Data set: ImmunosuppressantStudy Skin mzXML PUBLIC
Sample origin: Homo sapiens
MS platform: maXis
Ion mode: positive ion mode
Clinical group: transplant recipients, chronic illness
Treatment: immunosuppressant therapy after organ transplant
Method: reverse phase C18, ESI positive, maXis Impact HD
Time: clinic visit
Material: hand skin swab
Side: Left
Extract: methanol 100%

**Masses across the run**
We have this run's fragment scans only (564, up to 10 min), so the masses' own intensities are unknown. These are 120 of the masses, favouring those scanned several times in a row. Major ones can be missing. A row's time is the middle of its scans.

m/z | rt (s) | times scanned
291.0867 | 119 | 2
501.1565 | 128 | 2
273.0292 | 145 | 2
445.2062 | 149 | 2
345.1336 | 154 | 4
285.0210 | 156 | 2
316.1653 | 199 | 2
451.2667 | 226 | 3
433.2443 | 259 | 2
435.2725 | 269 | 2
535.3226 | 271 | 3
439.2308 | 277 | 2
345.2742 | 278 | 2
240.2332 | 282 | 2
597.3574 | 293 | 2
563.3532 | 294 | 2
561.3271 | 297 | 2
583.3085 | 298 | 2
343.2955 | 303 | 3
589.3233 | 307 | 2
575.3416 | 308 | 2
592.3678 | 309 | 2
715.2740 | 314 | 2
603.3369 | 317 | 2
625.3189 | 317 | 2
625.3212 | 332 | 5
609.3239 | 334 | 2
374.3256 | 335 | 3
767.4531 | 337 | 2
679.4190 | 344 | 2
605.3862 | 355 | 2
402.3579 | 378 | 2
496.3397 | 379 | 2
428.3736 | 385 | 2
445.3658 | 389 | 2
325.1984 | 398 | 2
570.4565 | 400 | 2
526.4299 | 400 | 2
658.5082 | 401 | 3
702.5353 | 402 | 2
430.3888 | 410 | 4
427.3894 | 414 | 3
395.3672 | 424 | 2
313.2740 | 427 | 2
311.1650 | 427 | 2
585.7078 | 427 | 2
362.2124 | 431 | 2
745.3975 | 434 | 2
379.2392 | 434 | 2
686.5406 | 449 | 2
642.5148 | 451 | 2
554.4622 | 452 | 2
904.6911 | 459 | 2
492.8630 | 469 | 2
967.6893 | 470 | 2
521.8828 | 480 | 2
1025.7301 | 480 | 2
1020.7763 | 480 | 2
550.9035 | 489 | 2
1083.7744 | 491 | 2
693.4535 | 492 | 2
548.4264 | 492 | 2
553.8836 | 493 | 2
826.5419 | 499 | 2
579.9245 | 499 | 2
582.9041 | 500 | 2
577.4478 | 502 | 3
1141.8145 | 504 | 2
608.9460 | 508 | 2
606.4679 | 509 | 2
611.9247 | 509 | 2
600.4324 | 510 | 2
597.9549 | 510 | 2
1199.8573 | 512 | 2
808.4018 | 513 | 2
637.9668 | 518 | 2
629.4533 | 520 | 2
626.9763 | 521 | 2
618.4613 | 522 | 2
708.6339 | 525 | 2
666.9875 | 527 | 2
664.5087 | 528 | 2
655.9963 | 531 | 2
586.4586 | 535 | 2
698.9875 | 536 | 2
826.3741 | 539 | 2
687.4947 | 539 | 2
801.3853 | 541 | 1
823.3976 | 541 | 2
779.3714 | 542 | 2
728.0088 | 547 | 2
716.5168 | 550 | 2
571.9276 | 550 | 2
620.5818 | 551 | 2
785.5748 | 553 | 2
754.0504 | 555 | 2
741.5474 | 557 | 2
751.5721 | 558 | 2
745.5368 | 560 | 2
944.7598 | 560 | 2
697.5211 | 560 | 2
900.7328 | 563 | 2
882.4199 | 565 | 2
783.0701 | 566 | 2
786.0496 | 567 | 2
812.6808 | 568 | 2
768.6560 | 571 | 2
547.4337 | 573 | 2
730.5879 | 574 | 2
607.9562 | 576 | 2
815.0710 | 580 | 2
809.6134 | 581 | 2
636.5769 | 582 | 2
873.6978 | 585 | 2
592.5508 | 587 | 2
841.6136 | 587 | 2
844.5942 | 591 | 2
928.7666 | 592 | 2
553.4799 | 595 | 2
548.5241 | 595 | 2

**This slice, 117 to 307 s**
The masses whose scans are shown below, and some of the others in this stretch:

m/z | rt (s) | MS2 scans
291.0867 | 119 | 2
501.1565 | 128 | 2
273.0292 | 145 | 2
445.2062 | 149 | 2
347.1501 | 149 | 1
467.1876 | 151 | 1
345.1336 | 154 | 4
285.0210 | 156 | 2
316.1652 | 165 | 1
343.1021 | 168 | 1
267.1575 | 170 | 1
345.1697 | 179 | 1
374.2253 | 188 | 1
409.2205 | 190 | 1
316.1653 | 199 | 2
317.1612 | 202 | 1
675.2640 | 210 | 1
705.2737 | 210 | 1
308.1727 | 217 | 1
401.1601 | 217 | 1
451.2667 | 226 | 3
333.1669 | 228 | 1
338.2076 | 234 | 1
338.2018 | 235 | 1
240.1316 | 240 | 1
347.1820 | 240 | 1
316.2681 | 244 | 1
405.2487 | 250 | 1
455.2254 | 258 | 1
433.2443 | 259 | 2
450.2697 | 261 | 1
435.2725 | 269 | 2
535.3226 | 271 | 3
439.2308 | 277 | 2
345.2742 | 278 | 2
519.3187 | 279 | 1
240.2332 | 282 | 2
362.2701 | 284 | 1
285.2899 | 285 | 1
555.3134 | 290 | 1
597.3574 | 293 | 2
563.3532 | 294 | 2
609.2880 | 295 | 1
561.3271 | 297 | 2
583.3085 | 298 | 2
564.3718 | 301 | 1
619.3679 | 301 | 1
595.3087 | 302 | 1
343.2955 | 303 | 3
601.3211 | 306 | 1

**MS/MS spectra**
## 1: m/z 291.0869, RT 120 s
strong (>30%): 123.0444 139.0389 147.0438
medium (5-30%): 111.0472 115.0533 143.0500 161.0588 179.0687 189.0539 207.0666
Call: C15H14O6, [M+H]+: epicatechin or an isomer (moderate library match). Oc1cc(O)c2c(c1)OC(c1ccc(O)c(O)c1)C(O)C2 Could also be 3`,4,4`,5,7-Pentahydroxyflavan (Oc1cc(O)c2c(c1)OC(c1ccc(O)c(O)c1)CC2O).
Fragment ions:
- 115.0533: C9H7+
- 123.0444: C7H7O2+
- 139.0389: C7H7O3+
- 143.0500: C10H7O+
- 147.0438: C9H7O2+
- 161.0588: C10H9O2+
- 189.0539: C11H9O3+
- 207.0666: C11H11O4+

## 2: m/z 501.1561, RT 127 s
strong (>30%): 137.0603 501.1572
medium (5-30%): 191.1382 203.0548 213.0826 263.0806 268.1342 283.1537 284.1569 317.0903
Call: Ion formula probably C20H30NaO13+. A better scan would help confirm this.

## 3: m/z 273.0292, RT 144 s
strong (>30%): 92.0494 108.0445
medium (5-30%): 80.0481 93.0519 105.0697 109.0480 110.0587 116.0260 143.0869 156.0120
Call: Low-mass fragments fit 92.0494 C6H6N+. Candidate ion formulas, none certain: C8H9N4O5S+ 0.12. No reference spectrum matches.

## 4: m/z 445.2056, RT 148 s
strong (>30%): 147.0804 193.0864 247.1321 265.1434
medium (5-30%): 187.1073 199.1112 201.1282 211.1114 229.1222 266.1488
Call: [M+H]+ of C21H32O10; a weak lead is dihydrophaseic acid 4-O-glucoside, CC(C=CC1(O)C2(C)COC1(C)CC(OC1OC(CO)C(O)C(O)C1O)C2)=CC(=O)O or something close to it. Class: Prenol lipids.
Fragment ions:
- 147.0804: C10H11O+
- 193.0864: C11H13O3+
- 199.1112: C14H15O+
- 201.1282: C14H17O+
- 211.1114: C15H15O+
- 229.1222: C15H17O2+
- 247.1321: C15H19O3+
- 265.1434: C15H21O4+

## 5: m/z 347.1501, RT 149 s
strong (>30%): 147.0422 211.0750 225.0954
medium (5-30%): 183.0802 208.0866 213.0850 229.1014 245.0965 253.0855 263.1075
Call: Ion C19H23O6+, likely [M+H]+ of C19H22O6; structure open. A better scan would help confirm this.
Fragment ions:
- 183.0802: C13H11O+
- 211.0750: C14H11O2+
- 229.1014: C18H13+
- 245.0965: C18H13O+
- 253.0855: C16H13O3+
- 263.1075: C18H15O2+

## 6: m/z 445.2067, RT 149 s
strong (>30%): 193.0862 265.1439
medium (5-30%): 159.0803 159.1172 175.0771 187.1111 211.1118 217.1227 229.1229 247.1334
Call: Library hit: CC(C=CC1(O)C2(C)COC1(C)CC(OC1OC(CO)C(O)C(O)C1O)C2)=CC(=O)O; C21H32O10; [M+H]+. Stereochemistry is not determined.
Fragment ions:
- 159.0803: C11H11O+
- 159.1172: C12H15+
- 187.1111: C13H15O+
- 193.0862: C11H13O3+
- 211.1118: C15H15O+
- 217.1227: C14H17O2+
- 229.1229: C15H17O2+
- 247.1334: C15H19O3+
- 265.1439: C15H21O4+

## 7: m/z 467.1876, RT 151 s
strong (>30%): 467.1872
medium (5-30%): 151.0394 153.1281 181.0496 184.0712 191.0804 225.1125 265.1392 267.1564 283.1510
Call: Elutes with scan 6, and the two masses fit one molecule, C21H32O10, as [M+H]+ there and [M+Na]+ here. Going by this scan only: Low-mass fragments fit 153.1281 C10H17O+. No formula scored well. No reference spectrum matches.

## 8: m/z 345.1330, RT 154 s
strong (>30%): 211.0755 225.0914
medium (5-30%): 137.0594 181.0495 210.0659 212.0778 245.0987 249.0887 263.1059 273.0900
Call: Ion C19H21O6+, likely [M+H]+ of C19H20O6; structure open.
Fragment ions:
- 137.0594: C8H9O2+
- 181.0495: C9H9O4+
- 211.0755: C14H11O2+
- 225.0914: C15H13O2+
- 263.1059: C18H15O2+
- 273.0900: C19H13O2+
Structure candidates for C19H20O6 [M+H]+, most likely first:
- carpinontriol B, O=C1CCc2ccc(O)c(c2)-c2cc(ccc2O)CC(O)C(O)C1O: 14%
- Carpinontriol A, O=C1CC(O)C(O)Cc2ccc(O)c(c2)-c2cc(ccc2O)CC1O: 11%
- O=C1CC(O)Cc2ccc(O)c(c2)-c2cc(ccc2O)CC(O)C1O: 5%
- none of these: 70%

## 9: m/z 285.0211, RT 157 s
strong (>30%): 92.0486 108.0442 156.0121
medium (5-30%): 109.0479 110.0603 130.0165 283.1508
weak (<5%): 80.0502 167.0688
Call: [M+H]+ of C10H9ClN4O2S, probably Sulfachloropyridazine, Nc1ccc(S(=O)(=O)Nc2ccc(Cl)nn2)cc1. Class: Benzene and substituted derivatives.
Fragment ions:
- 80.0502: C5H6N+
- 92.0486: C6H6N+ (piece *c1ccc(N)cc1)
- 108.0442: C6H6NO+
- 110.0603: C6H8NO+
- 130.0165: C4H5ClN3+ (piece *Nc1ccc(Cl)nn1)
- 156.0121: C6H6NO2S+ (piece *S(=O)(=O)c1ccc(N)cc1)
Structure candidates for C10H9ClN4O2S [M+H]+, most likely first:
- Sulfachloropyridazine, Nc1ccc(S(=O)(=O)Nc2ccc(Cl)nn2)cc1: 87%
- Sulfaclozine, Nc1ccc(S(=O)(=O)Nc2cncc(Cl)n2)cc1: 5%
- none of these: 8%

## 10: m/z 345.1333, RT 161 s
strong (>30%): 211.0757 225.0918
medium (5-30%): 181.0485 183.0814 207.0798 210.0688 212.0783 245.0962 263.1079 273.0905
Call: Ion C19H21O6+, likely [M+H]+ of C19H20O6; structure open.
Fragment ions:
- 181.0485: C9H9O4+
- 183.0814: C13H11O+
- 207.0798: C15H11O+
- 211.0757: C14H11O2+
- 225.0918: C15H13O2+
- 245.0962: C18H13O+
- 263.1079: C18H15O2+
- 273.0905: C19H13O2+
Structure candidates for C19H20O6 [M+H]+, most likely first:
- carpinontriol B, O=C1CCc2ccc(O)c(c2)-c2cc(ccc2O)CC(O)C(O)C1O: 14%
- Carpinontriol A, O=C1CC(O)C(O)Cc2ccc(O)c(c2)-c2cc(ccc2O)CC1O: 11%
- O=C1CC(O)Cc2ccc(O)c(c2)-c2cc(ccc2O)CC(O)C1O: 5%
- none of these: 70%

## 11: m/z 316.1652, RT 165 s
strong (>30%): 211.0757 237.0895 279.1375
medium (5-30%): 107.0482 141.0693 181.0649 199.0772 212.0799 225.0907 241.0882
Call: Candidate ion formulas, none certain: C17H22N3O3+ 0.52. If right, neutral C17H21N3O3, [M+H]+. Under C17H22N3O3+: assigned ions: 225.0907 C15H13O2+, 211.0757 C14H11O2+, 181.0649 C13H9O+, 141.0693 C11H9+. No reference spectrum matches.

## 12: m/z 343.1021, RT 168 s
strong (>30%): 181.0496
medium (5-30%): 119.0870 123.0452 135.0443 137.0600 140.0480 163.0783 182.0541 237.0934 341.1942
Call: Ion formula probably C15H19O9+.
Fragment ions:
- 123.0452: C7H7O2+
- 135.0443: C8H7O2+
- 137.0600: C8H9O2+
- 181.0496: C9H9O4+

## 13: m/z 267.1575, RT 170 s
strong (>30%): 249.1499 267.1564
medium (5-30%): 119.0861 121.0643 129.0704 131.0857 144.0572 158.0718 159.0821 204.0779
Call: Low-mass fragments fit 131.0857 C10H11+. No formula scored well. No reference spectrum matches.

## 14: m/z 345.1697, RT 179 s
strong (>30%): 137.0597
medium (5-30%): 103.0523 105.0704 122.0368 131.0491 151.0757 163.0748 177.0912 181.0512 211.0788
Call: The ion is C20H25O5+.
Fragment ions:
- 105.0704: C8H9+
- 122.0368: C7H6O2+•
- 131.0491: C9H7O+
- 137.0597: C8H9O2+
- 151.0757: C9H11O2+
- 163.0748: C10H11O2+
- 177.0912: C11H13O2+
Structure candidates, most likely first:
- 3,4-Divanillyltetrahydrofuran, COc1cc(CC2COCC2Cc2ccc(O)c(OC)c2)ccc1O as [M+H]+: 11%
- Secoisolariciresinol, COc1cc(CC(CO)C(CO)Cc2ccc(O)c(OC)c2)ccc1O as [M+H-H2O]+: 6%
- none of these: 83%

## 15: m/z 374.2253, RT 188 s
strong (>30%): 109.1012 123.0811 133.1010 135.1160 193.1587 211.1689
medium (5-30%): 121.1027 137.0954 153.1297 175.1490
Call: Low-mass fragments fit 123.0811 C8H11O+, 109.1012 C8H13+. Candidate ion formulas, none certain: C21H32N3OS+ 0.12. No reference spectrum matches.

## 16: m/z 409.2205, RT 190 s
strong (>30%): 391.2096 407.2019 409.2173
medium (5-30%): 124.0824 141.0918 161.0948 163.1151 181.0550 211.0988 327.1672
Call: Precursor loses H2O to 391.2096. Low-mass fragments fit 141.0918 C8H13O2+. No formula scored well. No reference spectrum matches.

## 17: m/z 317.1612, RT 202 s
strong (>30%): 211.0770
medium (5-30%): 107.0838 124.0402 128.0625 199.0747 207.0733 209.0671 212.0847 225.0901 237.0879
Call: Low-mass fragments fit 124.0402 C6H6NO2+. No formula scored well. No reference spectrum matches.

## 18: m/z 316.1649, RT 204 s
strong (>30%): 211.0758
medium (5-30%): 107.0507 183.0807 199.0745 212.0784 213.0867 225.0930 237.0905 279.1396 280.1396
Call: Reads as metal adduct ion.

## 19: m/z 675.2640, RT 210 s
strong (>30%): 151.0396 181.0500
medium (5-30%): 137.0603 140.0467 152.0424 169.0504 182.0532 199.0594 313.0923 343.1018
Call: [M+H]+ of C34H42O14; a weak lead is COc1cc(CC(CO)C(CO)Cc2ccc(OC3OC(COC(=O)c4ccc(O)c(OC)c4)C(O)C(O)C3O)c(OC)c2)ccc1O or something close to it. Class: Lignan glycosides.
Fragment ions:
- 137.0603: C8H9O2+
- 151.0396: C8H7O3+
- 169.0504: C8H9O4+
- 181.0500: C9H9O4+
- 199.0594: C9H11O5+
- 313.0923: C14H17O8+
- 343.1018: C15H19O9+

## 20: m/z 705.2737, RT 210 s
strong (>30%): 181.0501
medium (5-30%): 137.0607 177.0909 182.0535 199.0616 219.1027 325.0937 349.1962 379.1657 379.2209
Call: Ion C35H45O15+, likely [M+H]+ of C35H44O15; structure open. Class: Lignan glycosides. A better scan would help confirm this.
Fragment ions:
- 137.0607: C8H9O2+
- 177.0909: C11H13O2+
- 181.0501: C9H9O4+
- 219.1027: C13H15O3+
- 325.0937: C15H17O8+
- 349.1962: C27H25+
Structure candidates for C35H44O15 [M+H]+, most likely first:
- COc1cc(CC(CO)C(CO)Cc2ccc(OC3OC(COC(=O)c4cc(OC)c(O)c(OC)c4)C(O)C(O)C3O)c(OC)c2)ccc1O (in silico): 14%
- none of these: 86%

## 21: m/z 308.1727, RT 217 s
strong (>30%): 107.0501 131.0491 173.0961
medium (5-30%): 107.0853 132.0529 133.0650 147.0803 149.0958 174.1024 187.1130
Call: Low-mass fragments fit 107.0853 C8H11+, 107.0501 C7H7O+. No formula scored well. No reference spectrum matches.

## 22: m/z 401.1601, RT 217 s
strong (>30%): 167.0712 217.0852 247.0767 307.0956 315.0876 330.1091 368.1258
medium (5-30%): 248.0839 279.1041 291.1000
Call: [M+H-H2O]+ of C22H26O8; a weak lead is syringaresinol, COc1cc(C2OCC3C(c4cc(OC)c(O)c(OC)c4)OCC23)cc(OC)c1O or something close to it.
Fragment ions:
- 167.0712: C9H11O3+
- 217.0852: C13H13O3+
- 248.0839: C17H12O2+•
- 291.1000: C19H15O3+
- 307.0956: C19H15O4+
- 315.0876: C17H15O6+
- 330.1091: C18H18O6+•
- 368.1258: C21H20O6+•
Structure candidates for C22H26O8 [M+H-H2O]+, most likely first:
- syringaresinol, COc1cc(C2OCC3C(c4cc(OC)c(O)c(OC)c4)OCC23)cc(OC)c1O: 29%
- none of these: 71%

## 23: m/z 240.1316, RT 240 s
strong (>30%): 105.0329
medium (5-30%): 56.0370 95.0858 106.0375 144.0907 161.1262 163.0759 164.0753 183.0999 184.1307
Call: No formula scored well. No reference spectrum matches.

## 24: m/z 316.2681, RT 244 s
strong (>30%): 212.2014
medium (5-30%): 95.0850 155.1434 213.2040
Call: Low-mass fragments fit 155.1434 C10H19O+, 95.0850 C7H11+. No formula scored well. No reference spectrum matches.

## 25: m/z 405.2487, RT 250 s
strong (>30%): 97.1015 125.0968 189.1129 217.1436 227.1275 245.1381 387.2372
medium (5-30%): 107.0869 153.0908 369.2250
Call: Ion formula probably C20H37O8+.
Fragment ions:
- 97.1015: C7H13+
- 125.0968: C8H13O+
- 153.0908: C9H13O2+
- 189.1129: C9H17O4+
- 217.1436: C11H21O4+
- 227.1275: C12H19O4+
- 245.1381: C12H21O5+
- 369.2250: C20H33O6+
- 387.2372: C20H35O7+

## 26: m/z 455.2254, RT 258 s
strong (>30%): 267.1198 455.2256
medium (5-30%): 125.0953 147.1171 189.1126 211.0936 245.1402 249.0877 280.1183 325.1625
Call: Ion formula probably C21H36NaO9+. A better scan would help confirm this.
Fragment ions:
- 125.0953: C8H13O+
- 147.1171: C11H15+
- 189.1126: C9H17O4+
- 211.0936: C9H16NaO4+
- 267.1198: C12H20NaO5+
- 325.1625: C15H26NaO6+
- 455.2256: C21H36NaO9+ precursor

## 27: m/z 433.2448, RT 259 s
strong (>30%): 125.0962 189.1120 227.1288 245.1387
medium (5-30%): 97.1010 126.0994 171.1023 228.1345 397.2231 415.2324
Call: Ion formula probably C21H37O9+.
Fragment ions:
- 97.1010: C7H13+
- 125.0962: C8H13O+
- 171.1023: C9H15O3+
- 189.1120: C9H17O4+
- 227.1288: C12H19O4+
- 245.1387: C12H21O5+
- 397.2231: C21H33O7+
- 415.2324: C21H35O8+

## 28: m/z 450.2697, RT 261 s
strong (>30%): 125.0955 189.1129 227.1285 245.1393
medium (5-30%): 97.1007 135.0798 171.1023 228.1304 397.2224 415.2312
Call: Ion formula probably C21H40NO9+.
Fragment ions:
- 97.1007: C7H13+
- 125.0955: C8H13O+
- 135.0798: C9H11O+
- 171.1023: C9H15O3+
- 189.1129: C9H17O4+
- 227.1285: C12H19O4+
- 245.1393: C12H21O5+
- 397.2224: C21H33O7+
- 415.2312: C21H35O8+

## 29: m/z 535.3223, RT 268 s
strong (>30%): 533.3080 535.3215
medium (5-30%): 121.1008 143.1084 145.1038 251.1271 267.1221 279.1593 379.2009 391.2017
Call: Low-mass fragments fit 121.1008 C9H13+. No formula scored well. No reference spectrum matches.

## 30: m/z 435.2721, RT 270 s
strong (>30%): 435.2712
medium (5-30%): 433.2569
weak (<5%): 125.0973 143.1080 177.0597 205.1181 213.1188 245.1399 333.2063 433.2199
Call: No formula scored well. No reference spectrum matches.

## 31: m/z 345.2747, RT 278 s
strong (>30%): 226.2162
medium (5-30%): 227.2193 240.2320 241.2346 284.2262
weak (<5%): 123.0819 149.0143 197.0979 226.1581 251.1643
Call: Ion formula probably C18H37N2O4+.
Fragment ions:
- 226.2162: C14H28NO+
- 240.2320: C15H30NO+
Structure candidates for C18H36N2O4 [M+H]+, most likely first:
- CCCCCCCCCCCC(=O)NCCN(CCO)CC(=O)O: 22%
- none of these: 78%

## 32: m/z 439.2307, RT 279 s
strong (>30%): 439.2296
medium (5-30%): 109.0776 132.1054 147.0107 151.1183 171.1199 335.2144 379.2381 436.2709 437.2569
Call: Ion formula probably C21H36NaO8+. The call may need more than this one scan.

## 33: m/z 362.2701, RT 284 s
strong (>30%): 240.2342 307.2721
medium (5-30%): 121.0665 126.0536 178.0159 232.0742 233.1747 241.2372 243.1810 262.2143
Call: The ion is C22H36NO3+. A better scan would help confirm this.

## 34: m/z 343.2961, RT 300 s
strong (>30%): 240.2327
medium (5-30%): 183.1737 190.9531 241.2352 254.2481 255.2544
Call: The ion is C19H39N2O3+. Class: Carboxylic acids and derivatives.
Fragment ions:
- 183.1737: C12H23O+
- 240.2327: C15H30NO+
- 254.2481: C16H32NO+

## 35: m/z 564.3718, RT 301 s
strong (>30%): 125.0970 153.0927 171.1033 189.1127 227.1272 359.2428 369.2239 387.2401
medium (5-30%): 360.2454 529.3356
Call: The ion is C28H54NO10+.
Fragment ions:
- 125.0970: C8H13O+
- 171.1033: C12H13N+•
- 189.1127: C9H17O4+
- 227.1272: C12H19O4+
- 359.2428: C19H35O6+
- 387.2401: C20H35O7+
- 529.3356: C28H49O9+

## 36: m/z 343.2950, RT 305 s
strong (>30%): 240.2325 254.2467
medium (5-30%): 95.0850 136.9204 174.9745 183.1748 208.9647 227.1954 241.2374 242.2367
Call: The ion is C19H39N2O3+. Class: Carboxylic acids and derivatives.
Fragment ions:
- 95.0850: C7H11+
- 183.1748: C12H23O+
- 240.2325: C15H30NO+
- 254.2467: C16H32NO+

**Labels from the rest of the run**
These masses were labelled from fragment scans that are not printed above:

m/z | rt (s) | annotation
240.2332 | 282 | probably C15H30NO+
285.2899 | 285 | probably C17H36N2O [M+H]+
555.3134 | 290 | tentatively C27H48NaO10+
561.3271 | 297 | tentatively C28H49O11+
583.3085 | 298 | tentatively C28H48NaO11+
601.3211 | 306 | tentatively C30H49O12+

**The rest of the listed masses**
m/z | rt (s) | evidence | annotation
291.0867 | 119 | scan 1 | tentatively epicatechin or an isomer, C15H14O6 [M+H]+
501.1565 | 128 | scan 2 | tentatively C20H30NaO13+
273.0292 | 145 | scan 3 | unassigned
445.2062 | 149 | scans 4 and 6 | putatively CC(C=CC1(O)C2(C)COC1(C)CC(OC1OC(CO)C(O)C(O)C1O)C2)=CC(=O)O or an isomer, C21H32O10 [M+H]+
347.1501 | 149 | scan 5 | probably C19H22O6 [M+H]+
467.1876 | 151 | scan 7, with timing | probably [M+Na]+ of the molecule that gives 445.2062 (C21H32O10)
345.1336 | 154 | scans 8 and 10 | probably C19H20O6 [M+H]+
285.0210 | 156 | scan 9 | likely Sulfachloropyridazine, C10H9ClN4O2S [M+H]+, often an added standard
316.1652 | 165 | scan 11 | unassigned
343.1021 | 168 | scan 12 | tentatively C15H19O9+
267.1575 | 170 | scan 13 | unassigned
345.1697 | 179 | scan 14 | C20H25O5+
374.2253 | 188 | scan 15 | unassigned
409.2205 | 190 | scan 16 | unassigned
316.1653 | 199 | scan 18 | probably a metal adduct ion
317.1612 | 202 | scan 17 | unassigned
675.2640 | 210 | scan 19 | tentatively COc1cc(CC(CO)C(CO)Cc2ccc(OC3OC(COC(=O)c4ccc(O)c(OC)c4)C(O)C(O)C3O)c(OC)c2)ccc1O or an isomer, C34H42O14 [M+H]+
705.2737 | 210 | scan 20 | probably C35H44O15 [M+H]+
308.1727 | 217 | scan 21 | unassigned
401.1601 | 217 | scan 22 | tentatively syringaresinol or an isomer, C22H26O8 [M+H-H2O]+
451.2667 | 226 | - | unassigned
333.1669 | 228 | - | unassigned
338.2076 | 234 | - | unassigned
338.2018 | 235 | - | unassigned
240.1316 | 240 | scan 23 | unassigned
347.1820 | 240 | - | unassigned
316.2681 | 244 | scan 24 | unassigned
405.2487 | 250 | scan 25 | tentatively C20H37O8+
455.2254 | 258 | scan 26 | tentatively C21H36NaO9+
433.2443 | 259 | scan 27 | tentatively C21H37O9+
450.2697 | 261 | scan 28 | tentatively C21H40NO9+
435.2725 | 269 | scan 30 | unassigned
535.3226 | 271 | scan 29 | unassigned
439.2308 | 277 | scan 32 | tentatively C21H36NaO8+
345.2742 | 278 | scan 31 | tentatively C18H37N2O4+
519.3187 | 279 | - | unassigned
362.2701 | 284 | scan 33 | probably C22H36NO3+
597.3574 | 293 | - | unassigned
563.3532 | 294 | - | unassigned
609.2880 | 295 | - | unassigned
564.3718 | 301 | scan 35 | C28H54NO10+
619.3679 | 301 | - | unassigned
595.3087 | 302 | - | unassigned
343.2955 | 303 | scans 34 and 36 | C19H39N2O3+

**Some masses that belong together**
- At 149 s, 2 masses probably come from one molecule, putatively CC(C=CC1(O)C2(C)COC1(C)CC(OC1OC(CO)C(O)C(O)C1O)C2)=CC(=O)O or an isomer (C21H32O10): 445.2062 [M+H]+ and 467.1876 [M+Na]+.